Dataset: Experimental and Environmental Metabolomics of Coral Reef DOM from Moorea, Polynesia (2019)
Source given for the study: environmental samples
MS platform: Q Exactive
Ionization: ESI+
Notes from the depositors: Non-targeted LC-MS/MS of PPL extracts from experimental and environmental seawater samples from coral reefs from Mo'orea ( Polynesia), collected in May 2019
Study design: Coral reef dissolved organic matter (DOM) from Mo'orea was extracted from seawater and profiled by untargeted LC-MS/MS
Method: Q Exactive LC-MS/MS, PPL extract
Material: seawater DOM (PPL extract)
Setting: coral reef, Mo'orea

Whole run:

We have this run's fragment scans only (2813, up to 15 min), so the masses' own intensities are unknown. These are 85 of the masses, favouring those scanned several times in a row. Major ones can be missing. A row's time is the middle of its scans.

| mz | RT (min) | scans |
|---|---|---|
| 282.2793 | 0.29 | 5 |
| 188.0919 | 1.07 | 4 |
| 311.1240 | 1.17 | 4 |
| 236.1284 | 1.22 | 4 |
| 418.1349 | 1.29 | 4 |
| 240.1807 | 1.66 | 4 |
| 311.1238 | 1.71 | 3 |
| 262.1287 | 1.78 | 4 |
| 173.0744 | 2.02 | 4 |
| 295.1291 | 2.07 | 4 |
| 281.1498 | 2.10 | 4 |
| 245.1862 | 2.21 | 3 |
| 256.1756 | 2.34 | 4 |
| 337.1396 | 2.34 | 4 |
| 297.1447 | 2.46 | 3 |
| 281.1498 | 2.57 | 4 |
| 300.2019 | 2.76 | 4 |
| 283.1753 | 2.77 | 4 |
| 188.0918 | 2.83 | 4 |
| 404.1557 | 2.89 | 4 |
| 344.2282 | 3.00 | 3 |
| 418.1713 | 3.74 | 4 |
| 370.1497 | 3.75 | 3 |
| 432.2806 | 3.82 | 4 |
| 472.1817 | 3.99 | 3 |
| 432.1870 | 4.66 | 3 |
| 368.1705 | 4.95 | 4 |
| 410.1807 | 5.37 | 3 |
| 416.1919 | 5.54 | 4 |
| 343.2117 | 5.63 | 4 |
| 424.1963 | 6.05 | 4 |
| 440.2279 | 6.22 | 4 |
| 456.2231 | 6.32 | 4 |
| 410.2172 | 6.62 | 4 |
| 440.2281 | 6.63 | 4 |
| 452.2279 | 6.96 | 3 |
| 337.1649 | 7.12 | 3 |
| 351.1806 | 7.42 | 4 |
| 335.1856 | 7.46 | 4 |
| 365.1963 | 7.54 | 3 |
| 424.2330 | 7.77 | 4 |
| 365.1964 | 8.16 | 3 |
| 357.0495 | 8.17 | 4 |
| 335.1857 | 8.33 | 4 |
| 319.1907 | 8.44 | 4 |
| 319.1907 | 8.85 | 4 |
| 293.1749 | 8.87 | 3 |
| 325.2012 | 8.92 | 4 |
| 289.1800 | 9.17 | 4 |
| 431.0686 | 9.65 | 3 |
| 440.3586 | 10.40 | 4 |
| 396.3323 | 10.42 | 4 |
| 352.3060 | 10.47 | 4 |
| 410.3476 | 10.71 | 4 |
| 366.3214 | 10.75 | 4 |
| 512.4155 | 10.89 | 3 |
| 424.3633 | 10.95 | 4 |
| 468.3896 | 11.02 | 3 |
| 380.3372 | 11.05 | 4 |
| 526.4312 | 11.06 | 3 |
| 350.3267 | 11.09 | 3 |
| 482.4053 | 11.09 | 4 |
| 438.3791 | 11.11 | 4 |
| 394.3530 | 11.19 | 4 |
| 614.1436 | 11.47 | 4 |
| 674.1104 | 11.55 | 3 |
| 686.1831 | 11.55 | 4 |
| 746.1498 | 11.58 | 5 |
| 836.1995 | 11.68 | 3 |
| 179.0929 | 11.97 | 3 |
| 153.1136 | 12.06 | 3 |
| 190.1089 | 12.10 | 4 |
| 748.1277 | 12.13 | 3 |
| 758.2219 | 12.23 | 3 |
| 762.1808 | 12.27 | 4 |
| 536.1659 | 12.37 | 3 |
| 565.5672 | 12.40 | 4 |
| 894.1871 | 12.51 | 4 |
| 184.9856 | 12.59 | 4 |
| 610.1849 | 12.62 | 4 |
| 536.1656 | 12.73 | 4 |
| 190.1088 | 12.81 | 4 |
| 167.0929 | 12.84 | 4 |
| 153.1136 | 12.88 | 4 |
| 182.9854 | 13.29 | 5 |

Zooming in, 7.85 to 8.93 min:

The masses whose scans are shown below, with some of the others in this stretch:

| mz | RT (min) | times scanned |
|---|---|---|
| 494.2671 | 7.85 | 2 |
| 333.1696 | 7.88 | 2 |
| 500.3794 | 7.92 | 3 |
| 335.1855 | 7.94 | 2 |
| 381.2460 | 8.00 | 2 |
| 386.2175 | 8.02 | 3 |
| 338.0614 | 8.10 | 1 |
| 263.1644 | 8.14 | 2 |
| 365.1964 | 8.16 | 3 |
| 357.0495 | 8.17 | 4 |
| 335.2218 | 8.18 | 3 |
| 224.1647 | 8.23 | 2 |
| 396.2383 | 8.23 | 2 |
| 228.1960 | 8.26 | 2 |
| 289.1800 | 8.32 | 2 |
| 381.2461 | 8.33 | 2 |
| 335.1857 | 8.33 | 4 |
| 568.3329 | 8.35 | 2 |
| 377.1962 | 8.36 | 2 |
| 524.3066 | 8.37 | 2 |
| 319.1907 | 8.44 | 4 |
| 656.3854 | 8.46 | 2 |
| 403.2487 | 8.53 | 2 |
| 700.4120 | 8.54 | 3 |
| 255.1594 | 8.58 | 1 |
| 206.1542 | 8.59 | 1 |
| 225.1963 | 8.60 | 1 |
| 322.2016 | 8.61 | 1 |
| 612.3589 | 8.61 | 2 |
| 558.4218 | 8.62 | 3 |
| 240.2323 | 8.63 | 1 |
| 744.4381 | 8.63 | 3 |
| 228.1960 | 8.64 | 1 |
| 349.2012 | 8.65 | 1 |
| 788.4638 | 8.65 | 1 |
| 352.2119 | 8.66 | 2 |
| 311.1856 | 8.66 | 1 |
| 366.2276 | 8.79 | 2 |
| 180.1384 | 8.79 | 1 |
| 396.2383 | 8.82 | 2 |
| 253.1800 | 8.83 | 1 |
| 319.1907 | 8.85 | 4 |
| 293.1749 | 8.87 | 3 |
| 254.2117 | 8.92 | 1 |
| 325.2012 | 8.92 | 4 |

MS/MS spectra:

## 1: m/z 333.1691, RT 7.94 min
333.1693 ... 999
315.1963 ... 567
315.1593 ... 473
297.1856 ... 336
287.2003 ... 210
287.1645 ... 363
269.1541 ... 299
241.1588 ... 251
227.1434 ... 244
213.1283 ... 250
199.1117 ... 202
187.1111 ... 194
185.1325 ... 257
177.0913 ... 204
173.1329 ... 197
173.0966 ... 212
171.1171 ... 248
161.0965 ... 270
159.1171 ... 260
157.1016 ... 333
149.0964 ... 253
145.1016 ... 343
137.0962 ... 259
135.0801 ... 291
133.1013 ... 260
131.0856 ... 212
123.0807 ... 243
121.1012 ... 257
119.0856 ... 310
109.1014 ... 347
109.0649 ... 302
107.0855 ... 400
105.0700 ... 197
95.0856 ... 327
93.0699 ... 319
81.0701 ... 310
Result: The ion is C19H25O5+.
Peak assignments:
  333.1693 = C19H25O5+ (precursor)
  315.1593 = C19H23O4+ (H2O lost)
  287.1645 = C18H23O3+ (CH2O2 lost)
  269.1541 = C18H21O2+ (CH2O2 + H2O lost)
  241.1588 = C17H21O+ (C2H4O4 lost)
  227.1434 = C16H19O+
  213.1283 = C15H17O+
  199.1117 = C14H15O+
  187.1111 = C13H15O+
  185.1325 = C14H17+
  177.0913 = C11H13O2+
  173.1329 = C13H17+
  173.0966 = C12H13O+
  171.1171 = C13H15+
  161.0965 = C11H13O+
  159.1171 = C12H15+
  157.1016 = C12H13+
  149.0964 = C10H13O+
  145.1016 = C11H13+
  137.0962 = C9H13O+
  135.0801 = C9H11O+
  133.1013 = C10H13+
  131.0856 = C10H11+
  123.0807 = C8H11O+
  121.1012 = C9H13+
  119.0856 = C9H11+
  109.1014 = C8H13+
  109.0649 = C7H9O+
  107.0855 = C8H11+
  105.0700 = C8H9+
  95.0856 = C7H11+
  93.0699 = C7H9+
  81.0701 = C6H9+

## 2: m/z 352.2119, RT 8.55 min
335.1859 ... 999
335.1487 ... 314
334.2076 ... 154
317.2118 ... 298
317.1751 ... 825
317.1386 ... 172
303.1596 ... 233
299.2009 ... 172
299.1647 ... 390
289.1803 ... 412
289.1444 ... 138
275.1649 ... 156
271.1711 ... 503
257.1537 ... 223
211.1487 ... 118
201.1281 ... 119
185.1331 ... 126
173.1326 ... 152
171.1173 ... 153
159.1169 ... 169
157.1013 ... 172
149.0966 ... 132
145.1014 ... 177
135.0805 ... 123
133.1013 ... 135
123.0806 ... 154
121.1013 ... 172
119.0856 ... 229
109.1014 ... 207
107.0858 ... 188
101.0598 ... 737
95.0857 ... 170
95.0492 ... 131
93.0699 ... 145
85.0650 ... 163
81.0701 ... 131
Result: C19H30NO5+; most likely C19H26O5 as [M+NH4]+. No structure assigned.
Peak assignments:
  335.1859 = C19H27O5+ (NH3 lost)
  317.1751 = C19H25O4+ (H2O + NH3 lost)
  303.1596 = C18H23O4+
  299.1647 = C19H23O3+ (2 H2O + NH3 lost)
  289.1803 = C18H25O3+ (CH5NO2 lost)
  289.1444 = C17H21O4+
  275.1649 = C17H23O3+ (C2H7NO2 lost)
  257.1537 = C17H21O2+
  211.1487 = C16H19+
  201.1281 = C14H17O+
  185.1331 = C14H17+
  173.1326 = C13H17+
  171.1173 = C13H15+
  159.1169 = C12H15+
  157.1013 = C12H13+
  149.0966 = C10H13O+
  145.1014 = C11H13+
  135.0805 = C9H11O+
  133.1013 = C10H13+
  123.0806 = C8H11O+
  121.1013 = C9H13+
  119.0856 = C9H11+
  109.1014 = C8H13+
  107.0858 = C8H11+
  101.0598 = C5H9O2+
  95.0857 = C7H11+
  95.0492 = C6H7O+
  93.0699 = C7H9+
  85.0650 = C5H9O+
  81.0701 = C6H9+

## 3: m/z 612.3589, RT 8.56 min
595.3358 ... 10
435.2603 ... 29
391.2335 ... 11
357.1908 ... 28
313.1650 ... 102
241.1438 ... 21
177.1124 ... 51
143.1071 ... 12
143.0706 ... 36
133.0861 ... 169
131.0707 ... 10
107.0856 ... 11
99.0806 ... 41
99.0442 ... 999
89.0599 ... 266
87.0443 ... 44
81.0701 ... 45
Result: C28H54NO13+; most likely C28H50O13 as [M+NH4]+. No structure assigned. Likely class: Carboxylic acids and derivatives.
Peak assignments:
  313.1650 = C16H25O6+
  177.1124 = C8H17O4+
  133.0861 = C6H13O3+
  99.0806 = C6H11O+
  99.0442 = C5H7O2+
  89.0599 = C4H9O2+
  87.0443 = C4H7O2+
  81.0701 = C6H9+

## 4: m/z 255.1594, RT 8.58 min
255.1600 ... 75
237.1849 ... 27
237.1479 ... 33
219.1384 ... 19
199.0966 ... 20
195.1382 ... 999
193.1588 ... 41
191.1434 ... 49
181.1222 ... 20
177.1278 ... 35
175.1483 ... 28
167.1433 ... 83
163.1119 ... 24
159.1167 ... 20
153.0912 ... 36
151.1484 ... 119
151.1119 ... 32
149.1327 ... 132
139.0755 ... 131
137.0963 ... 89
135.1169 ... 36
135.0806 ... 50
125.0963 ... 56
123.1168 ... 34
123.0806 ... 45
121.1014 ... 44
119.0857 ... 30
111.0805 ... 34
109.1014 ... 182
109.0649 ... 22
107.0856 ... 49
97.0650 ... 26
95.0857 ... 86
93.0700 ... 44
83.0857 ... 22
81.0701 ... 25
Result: The ion is C14H23O4+.
Peak assignments:
  255.1600 = C14H23O4+ (precursor)
  195.1382 = C12H19O2+ (C2H4O2 lost)
  193.1588 = C13H21O+ (CH2O3 lost)
  191.1434 = C13H19O+ (CH2O2 + H2O lost)
  167.1433 = C11H19O+ (C3H4O3 lost)
  151.1484 = C11H19+
  149.1327 = C11H17+
  139.0755 = C8H11O2+
  137.0963 = C9H13O+
  135.0806 = C9H11O+
  125.0963 = C8H13O+
  123.0806 = C8H11O+
  121.1014 = C9H13+
  109.1014 = C8H13+
  107.0856 = C8H11+
  95.0857 = C7H11+
  93.0700 = C7H9+

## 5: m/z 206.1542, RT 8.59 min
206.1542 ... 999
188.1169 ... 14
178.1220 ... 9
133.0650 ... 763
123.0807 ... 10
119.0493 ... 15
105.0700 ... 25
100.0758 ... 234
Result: C13H20NO+; most likely C13H19NO as [M+H]+. No structure assigned.
Peak assignments:
  206.1542 = C13H20NO+ (precursor)
  133.0650 = C9H9O+ (C4H11N lost)
  100.0758 = C5H10NO+

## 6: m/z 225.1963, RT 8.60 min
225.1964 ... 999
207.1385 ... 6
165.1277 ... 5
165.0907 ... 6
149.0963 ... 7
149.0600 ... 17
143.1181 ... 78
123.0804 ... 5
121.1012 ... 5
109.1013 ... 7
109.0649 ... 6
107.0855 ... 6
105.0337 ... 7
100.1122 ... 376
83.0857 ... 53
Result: Dicyclohexylurea, O=C(NC1CCCCC1)NC1CCCCC1; C13H24N2O, [M+H]+. No standard was run. Likely class: Organic carbonic acids and derivatives.
Peak assignments:
  225.1964 = C13H25N2O+ (precursor)
  143.1181 = C7H15N2O+ (C6H10 lost)
  100.1122 = C6H14N+
  83.0857 = C6H11+
Chance of each structure for C13H24N2O [M+H]+:
  Dicyclohexylurea, O=C(NC1CCCCC1)NC1CCCCC1 97%
  other 3%

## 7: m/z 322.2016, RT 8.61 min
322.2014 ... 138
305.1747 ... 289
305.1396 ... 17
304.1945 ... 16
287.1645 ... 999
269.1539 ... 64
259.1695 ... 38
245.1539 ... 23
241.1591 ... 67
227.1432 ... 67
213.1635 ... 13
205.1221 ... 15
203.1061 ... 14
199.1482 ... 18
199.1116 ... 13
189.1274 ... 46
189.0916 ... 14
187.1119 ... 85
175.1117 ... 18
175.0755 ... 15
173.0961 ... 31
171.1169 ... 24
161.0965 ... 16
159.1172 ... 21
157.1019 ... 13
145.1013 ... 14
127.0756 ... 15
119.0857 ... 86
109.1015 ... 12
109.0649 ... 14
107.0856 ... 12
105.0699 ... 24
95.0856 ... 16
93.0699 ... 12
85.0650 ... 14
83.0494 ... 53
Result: C18H28NO4+; most likely C18H24O4 as [M+NH4]+. No structure assigned.
Peak assignments:
  322.2014 = C18H28NO4+ (precursor)
  305.1747 = C18H25O4+ (NH3 lost)
  287.1645 = C18H23O3+ (H2O + NH3 lost)
  269.1539 = C18H21O2+ (2 H2O + NH3 lost)
  241.1591 = C17H21O+
  227.1432 = C16H19O+
  189.1274 = C13H17O+
  187.1119 = C13H15O+
  119.0857 = C9H11+
  83.0494 = C5H7O+
Chance of each structure for C18H24O4 [M+NH4]+:
  CC1=CC(=O)C(C)(CCC(=O)O)C2C3CC4CC12CC4(C)O3 14%
  CC(C=CC1(O)C(C)=C(C2CC2)C(=O)CC1(C)C)=CC(=O)O 13%
  C=CCC1=C(C)C(O)(C=CC(C)=CC(=O)O)C(C)(C)CC1=O 6%
  CC12CCC34CC3(CC(=O)O)C(=O)CCC4C1(C)CCC2=O 6%
  other 61%

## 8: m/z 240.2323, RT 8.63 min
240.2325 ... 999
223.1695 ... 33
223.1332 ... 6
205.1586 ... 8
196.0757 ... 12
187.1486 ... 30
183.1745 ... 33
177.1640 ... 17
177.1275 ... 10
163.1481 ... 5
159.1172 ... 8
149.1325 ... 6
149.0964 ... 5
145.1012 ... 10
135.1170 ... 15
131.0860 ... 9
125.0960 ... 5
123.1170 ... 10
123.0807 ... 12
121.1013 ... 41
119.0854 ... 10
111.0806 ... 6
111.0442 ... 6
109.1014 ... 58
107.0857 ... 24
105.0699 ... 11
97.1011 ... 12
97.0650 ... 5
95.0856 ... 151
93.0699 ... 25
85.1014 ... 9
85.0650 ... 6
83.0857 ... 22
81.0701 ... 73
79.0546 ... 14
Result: The ion is C15H30NO+.
Peak assignments:
  240.2325 = C15H30NO+ (precursor)
  183.1745 = C12H23O+ (C3H7N lost)
  177.1640 = C13H21+
  123.1170 = C9H15+
  123.0807 = C8H11O+
  121.1013 = C9H13+
  119.0854 = C9H11+
  111.0806 = C7H11O+
  109.1014 = C8H13+
  107.0857 = C8H11+
  105.0699 = C8H9+
  97.1011 = C7H13+
  95.0856 = C7H11+
  93.0699 = C7H9+
  85.1014 = C6H13+
  85.0650 = C5H9O+
  83.0857 = C6H11+
  81.0701 = C6H9+
  79.0546 = C6H7+

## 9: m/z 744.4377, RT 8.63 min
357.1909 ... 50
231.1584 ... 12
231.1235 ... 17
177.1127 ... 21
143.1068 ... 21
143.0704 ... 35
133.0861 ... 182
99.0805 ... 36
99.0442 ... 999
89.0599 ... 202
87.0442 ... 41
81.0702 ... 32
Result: C34H66NO16+; most likely C34H62O16 as [M+NH4]+. No structure assigned.
Peak assignments:
  357.1909 = C18H29O7+
  133.0861 = C6H13O3+
  99.0442 = C5H7O2+
  89.0599 = C4H9O2+
  87.0442 = C4H7O2+

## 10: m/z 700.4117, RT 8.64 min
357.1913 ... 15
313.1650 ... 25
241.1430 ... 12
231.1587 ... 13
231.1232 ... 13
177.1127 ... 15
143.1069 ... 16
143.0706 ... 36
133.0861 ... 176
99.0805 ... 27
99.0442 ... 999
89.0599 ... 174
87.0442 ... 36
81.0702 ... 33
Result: C32H62NO15+; most likely C32H58O15 as [M+NH4]+. No structure assigned. Likely class: Carboxylic acids and derivatives.
Peak assignments:
  133.0861 = C6H13O3+
  99.0442 = C5H7O2+
  89.0599 = C4H9O2+

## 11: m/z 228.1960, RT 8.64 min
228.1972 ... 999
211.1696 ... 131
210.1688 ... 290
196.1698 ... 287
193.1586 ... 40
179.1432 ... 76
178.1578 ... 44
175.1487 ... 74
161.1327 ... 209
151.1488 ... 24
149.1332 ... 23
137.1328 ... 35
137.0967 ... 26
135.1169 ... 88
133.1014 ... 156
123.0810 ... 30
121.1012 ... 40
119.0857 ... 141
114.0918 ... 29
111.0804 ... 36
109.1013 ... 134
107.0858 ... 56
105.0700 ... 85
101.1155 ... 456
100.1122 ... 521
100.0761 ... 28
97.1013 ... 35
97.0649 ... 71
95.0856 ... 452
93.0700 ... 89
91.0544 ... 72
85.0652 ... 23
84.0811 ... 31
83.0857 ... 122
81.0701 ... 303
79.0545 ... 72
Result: C13H26NO2+; most likely C13H25NO2 as [M+H]+. No structure assigned.
Peak assignments:
  228.1972 = C13H26NO2+ (precursor)
  196.1698 = C12H22NO+ (CH4O lost)
  193.1586 = C13H21O+ (H2O + NH3 lost)
  179.1432 = C12H19O+
  175.1487 = C13H19+ (2 H2O + NH3 lost)
  161.1327 = C12H17+
  151.1488 = C11H19+ (C2H7NO2 lost)
  149.1332 = C11H17+
  137.1328 = C10H17+ (C3H9NO2 lost)
  135.1169 = C10H15+
  133.1014 = C10H13+
  123.0810 = C8H11O+
  121.1012 = C9H13+
  119.0857 = C9H11+
  114.0918 = C6H12NO+
  111.0804 = C7H11O+
  109.1013 = C8H13+
  107.0858 = C8H11+
  105.0700 = C8H9+
  100.1122 = C6H14N+
  100.0761 = C5H10NO+
  97.1013 = C7H13+
  97.0649 = C6H9O+
  95.0856 = C7H11+
  93.0700 = C7H9+
  91.0544 = C7H7+
  85.0652 = C5H9O+
  84.0811 = C5H10N+
  83.0857 = C6H11+
  81.0701 = C6H9+
  79.0545 = C6H7+

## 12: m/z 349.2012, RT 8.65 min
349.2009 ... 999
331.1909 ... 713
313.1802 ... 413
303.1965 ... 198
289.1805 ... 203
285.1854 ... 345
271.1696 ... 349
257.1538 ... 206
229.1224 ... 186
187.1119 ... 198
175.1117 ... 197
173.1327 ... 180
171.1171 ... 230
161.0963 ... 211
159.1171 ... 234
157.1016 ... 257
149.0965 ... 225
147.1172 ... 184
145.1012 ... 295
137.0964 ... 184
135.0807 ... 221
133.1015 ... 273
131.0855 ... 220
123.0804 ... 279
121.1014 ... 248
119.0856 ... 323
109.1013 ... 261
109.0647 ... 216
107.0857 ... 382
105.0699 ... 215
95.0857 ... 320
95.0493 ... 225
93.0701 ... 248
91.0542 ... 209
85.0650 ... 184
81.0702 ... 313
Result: C20H29O5+; most likely C20H28O5 as [M+H]+. No structure assigned.
Peak assignments:
  349.2009 = C20H29O5+ (precursor)
  331.1909 = C20H27O4+ (H2O lost)
  313.1802 = C20H25O3+ (2 H2O lost)
  303.1965 = C19H27O3+ (CH2O2 lost)
  289.1805 = C18H25O3+ (C2H4O2 lost)
  285.1854 = C19H25O2+ (CH2O2 + H2O lost)
  271.1696 = C18H23O2+ (C2H6O3 lost)
  257.1538 = C17H21O2+ (C3H8O3 lost)
  229.1224 = C15H17O2+
  187.1119 = C13H15O+
  175.1117 = C12H15O+
  173.1327 = C13H17+
  171.1171 = C13H15+
  161.0963 = C11H13O+
  159.1171 = C12H15+
  157.1016 = C12H13+
  149.0965 = C10H13O+
  147.1172 = C11H15+
  145.1012 = C11H13+
  137.0964 = C9H13O+
  135.0807 = C9H11O+
  133.1015 = C10H13+
  131.0855 = C10H11+
  123.0804 = C8H11O+
  121.1014 = C9H13+
  119.0856 = C9H11+
  109.1013 = C8H13+
  109.0647 = C7H9O+
  107.0857 = C8H11+
  105.0699 = C8H9+
  95.0857 = C7H11+
  95.0493 = C6H7O+
  93.0701 = C7H9+
  91.0542 = C7H7+
  85.0650 = C5H9O+
  81.0702 = C6H9+

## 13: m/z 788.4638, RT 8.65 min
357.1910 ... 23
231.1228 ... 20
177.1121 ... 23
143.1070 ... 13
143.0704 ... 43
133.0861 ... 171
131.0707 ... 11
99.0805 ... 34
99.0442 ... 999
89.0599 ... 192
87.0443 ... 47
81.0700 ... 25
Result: C36H70NO17+; most likely C36H66O17 as [M+NH4]+. No structure assigned.
Peak assignments:
  143.0704 = C7H11O3+
  133.0861 = C6H13O3+
  99.0442 = C5H7O2+
  89.0599 = C4H9O2+
  87.0443 = C4H7O2+

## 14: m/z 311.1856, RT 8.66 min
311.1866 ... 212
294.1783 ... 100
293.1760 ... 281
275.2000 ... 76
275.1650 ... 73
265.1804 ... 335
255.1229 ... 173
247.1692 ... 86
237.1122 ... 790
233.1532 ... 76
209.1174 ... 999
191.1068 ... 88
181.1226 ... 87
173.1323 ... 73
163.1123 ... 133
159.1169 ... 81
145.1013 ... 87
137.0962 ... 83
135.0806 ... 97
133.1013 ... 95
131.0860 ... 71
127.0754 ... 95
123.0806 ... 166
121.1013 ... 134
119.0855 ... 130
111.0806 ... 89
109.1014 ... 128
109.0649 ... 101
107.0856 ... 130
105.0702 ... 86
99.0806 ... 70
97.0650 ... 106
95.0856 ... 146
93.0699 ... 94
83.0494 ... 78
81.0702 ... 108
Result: The ion is C17H27O5+.
Peak assignments:
  311.1866 = C17H27O5+ (precursor)
  293.1760 = C17H25O4+ (H2O lost)
  275.1650 = C17H23O3+ (2 H2O lost)
  265.1804 = C16H25O3+ (CH2O2 lost)
  255.1229 = C13H19O5+ (C4H8 lost)
  247.1692 = C16H23O2+ (CH2O2 + H2O lost)
  237.1122 = C13H17O4+ (C4H10O lost)
  233.1532 = C15H21O2+ (C2H6O3 lost)
  209.1174 = C12H17O3+
  191.1068 = C12H15O2+
  181.1226 = C11H17O2+
  173.1323 = C13H17+
  163.1123 = C11H15O+
  159.1169 = C12H15+
  145.1013 = C11H13+
  137.0962 = C9H13O+
  135.0806 = C9H11O+
  133.1013 = C10H13+
  131.0860 = C10H11+
  127.0754 = C7H11O2+
  123.0806 = C8H11O+
  121.1013 = C9H13+
  119.0855 = C9H11+
  111.0806 = C7H11O+
  109.1014 = C8H13+
  109.0649 = C7H9O+
  107.0856 = C8H11+
  105.0702 = C8H9+
  99.0806 = C6H11O+
  97.0650 = C6H9O+
  95.0856 = C7H11+
  93.0699 = C7H9+
  83.0494 = C5H7O+
  81.0702 = C6H9+

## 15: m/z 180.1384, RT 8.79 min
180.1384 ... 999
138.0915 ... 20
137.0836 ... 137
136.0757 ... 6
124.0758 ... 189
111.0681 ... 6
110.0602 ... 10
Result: The ion is C11H18NO+.
Peak assignments:
  180.1384 = C11H18NO+ (precursor)
  138.0915 = C8H12NO+ (C3H6 lost)
  137.0836 = C8H11NO+•
  124.0758 = C7H10NO+ (C4H8 lost)
  110.0602 = C6H8NO+ (C5H10 lost)

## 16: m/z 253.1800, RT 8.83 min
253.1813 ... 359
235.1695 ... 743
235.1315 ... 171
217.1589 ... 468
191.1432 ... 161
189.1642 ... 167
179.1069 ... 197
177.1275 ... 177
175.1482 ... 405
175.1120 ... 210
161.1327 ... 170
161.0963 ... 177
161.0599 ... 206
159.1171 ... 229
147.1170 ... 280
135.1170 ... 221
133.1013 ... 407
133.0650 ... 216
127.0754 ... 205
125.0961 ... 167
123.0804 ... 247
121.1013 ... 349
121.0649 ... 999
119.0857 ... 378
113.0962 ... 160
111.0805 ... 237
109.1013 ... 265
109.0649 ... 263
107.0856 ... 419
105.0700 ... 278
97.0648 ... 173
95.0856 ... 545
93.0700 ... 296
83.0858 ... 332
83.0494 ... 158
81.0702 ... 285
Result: C15H25O3+; most likely C15H24O3 as [M+H]+. No structure assigned.
Peak assignments:
  253.1813 = C15H25O3+ (precursor)
  235.1695 = C15H23O2+ (H2O lost)
  217.1589 = C15H21O+ (2 H2O lost)
  191.1432 = C13H19O+ (C2H6O2 lost)
  189.1642 = C14H21+ (CH2O2 + H2O lost)
  179.1069 = C11H15O2+ (C4H10O lost)
  177.1275 = C12H17O+ (C3H8O2 lost)
  175.1482 = C13H19+ (C2H6O3 lost)
  175.1120 = C12H15O+
  161.1327 = C12H17+ (C3H8O3 lost)
  159.1171 = C12H15+
  147.1170 = C11H15+
  135.1170 = C10H15+
  133.1013 = C10H13+
  133.0650 = C9H9O+
  127.0754 = C7H11O2+
  125.0961 = C8H13O+
  123.0804 = C8H11O+
  121.1013 = C9H13+
  121.0649 = C8H9O+
  119.0857 = C9H11+
  113.0962 = C7H13O+
  111.0805 = C7H11O+
  109.1013 = C8H13+
  109.0649 = C7H9O+
  107.0856 = C8H11+
  105.0700 = C8H9+
  97.0648 = C6H9O+
  95.0856 = C7H11+
  93.0700 = C7H9+
  83.0858 = C6H11+
  83.0494 = C5H7O+
  81.0702 = C6H9+

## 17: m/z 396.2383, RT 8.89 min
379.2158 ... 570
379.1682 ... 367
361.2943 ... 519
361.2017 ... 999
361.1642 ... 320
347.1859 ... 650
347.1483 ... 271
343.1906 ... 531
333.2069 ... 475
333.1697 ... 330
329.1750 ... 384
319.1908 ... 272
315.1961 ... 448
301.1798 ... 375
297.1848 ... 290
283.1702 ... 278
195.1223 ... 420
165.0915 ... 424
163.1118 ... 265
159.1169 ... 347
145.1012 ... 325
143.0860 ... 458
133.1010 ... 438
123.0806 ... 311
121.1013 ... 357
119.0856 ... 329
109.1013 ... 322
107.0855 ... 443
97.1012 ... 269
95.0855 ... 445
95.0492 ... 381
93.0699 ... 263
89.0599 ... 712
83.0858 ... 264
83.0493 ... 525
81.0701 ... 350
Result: C21H34NO6+; most likely C21H30O6 as [M+NH4]+. No structure assigned.
Peak assignments:
  361.2017 = C21H29O5+ (H2O + NH3 lost)
  347.1859 = C20H27O5+
  343.1906 = C21H27O4+ (2 H2O + NH3 lost)
  333.2069 = C20H29O4+ (CH5NO2 lost)
  333.1697 = C19H25O5+
  329.1750 = C20H25O4+
  319.1908 = C19H27O4+ (C2H7NO2 lost)
  315.1961 = C20H27O3+
  301.1798 = C19H25O3+
  297.1848 = C20H25O2+
  283.1702 = C19H23O2+
  195.1223 = C8H19O5+
  165.0915 = C10H13O2+
  163.1118 = C11H15O+
  159.1169 = C12H15+
  145.1012 = C11H13+
  143.0860 = C11H11+
  133.1010 = C10H13+
  123.0806 = C8H11O+
  121.1013 = C9H13+
  119.0856 = C9H11+
  109.1013 = C8H13+
  107.0855 = C8H11+
  97.1012 = C7H13+
  95.0855 = C7H11+
  95.0492 = C6H7O+
  93.0699 = C7H9+
  83.0858 = C6H11+
  83.0493 = C5H7O+
  81.0701 = C6H9+

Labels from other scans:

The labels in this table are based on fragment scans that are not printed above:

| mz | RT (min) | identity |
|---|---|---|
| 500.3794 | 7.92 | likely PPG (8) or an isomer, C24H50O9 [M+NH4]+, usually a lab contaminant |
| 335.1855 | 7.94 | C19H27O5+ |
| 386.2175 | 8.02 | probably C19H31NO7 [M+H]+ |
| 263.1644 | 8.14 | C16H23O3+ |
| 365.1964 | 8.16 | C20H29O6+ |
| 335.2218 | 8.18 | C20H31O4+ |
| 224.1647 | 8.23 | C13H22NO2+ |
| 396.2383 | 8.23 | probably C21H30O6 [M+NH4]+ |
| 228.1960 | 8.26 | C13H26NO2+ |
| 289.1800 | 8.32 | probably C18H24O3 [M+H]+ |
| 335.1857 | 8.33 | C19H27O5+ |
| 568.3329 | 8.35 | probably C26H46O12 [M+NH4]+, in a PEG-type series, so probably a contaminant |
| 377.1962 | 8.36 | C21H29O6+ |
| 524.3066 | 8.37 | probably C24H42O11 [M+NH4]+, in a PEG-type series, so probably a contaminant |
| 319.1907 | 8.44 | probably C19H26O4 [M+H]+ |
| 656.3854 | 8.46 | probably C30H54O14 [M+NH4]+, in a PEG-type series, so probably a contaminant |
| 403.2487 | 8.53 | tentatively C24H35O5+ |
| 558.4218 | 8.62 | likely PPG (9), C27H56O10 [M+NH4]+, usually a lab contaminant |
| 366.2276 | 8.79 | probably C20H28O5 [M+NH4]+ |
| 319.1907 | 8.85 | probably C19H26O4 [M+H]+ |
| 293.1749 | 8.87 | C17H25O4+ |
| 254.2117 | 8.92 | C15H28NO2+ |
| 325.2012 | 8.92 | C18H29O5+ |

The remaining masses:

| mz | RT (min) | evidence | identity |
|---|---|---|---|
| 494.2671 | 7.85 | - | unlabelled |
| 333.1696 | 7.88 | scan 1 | C19H25O5+ |
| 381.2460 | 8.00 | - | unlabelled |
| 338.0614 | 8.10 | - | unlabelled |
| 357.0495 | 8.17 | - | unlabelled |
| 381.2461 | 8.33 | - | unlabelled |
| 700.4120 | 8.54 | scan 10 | probably C32H58O15 [M+NH4]+, in a PEG-type series, so probably a contaminant |
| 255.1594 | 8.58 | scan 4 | C14H23O4+ |
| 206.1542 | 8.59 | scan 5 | probably C13H19NO [M+H]+ |
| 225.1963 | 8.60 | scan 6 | Dicyclohexylurea, C13H24N2O [M+H]+, usually a lab contaminant |
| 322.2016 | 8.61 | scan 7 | probably C18H24O4 [M+NH4]+ |
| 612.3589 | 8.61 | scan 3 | probably C28H50O13 [M+NH4]+, in a PEG-type series, so probably a contaminant |
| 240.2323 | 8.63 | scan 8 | C15H30NO+ |
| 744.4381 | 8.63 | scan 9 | probably C34H62O16 [M+NH4]+, in a PEG-type series, so probably a contaminant |
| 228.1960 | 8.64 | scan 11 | probably C13H25NO2 [M+H]+ |
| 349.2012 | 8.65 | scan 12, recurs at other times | probably C20H28O5 [M+H]+ (perhaps background, or a peak's tail) |
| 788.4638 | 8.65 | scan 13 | probably C36H66O17 [M+NH4]+, in a PEG-type series, so probably a contaminant |
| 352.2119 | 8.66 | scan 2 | probably C19H26O5 [M+NH4]+ |
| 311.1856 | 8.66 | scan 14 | C17H27O5+ |
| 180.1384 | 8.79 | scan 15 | C11H18NO+ |
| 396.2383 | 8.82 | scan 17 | probably C21H30O6 [M+NH4]+ |
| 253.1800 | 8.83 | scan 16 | probably C15H24O3 [M+H]+ |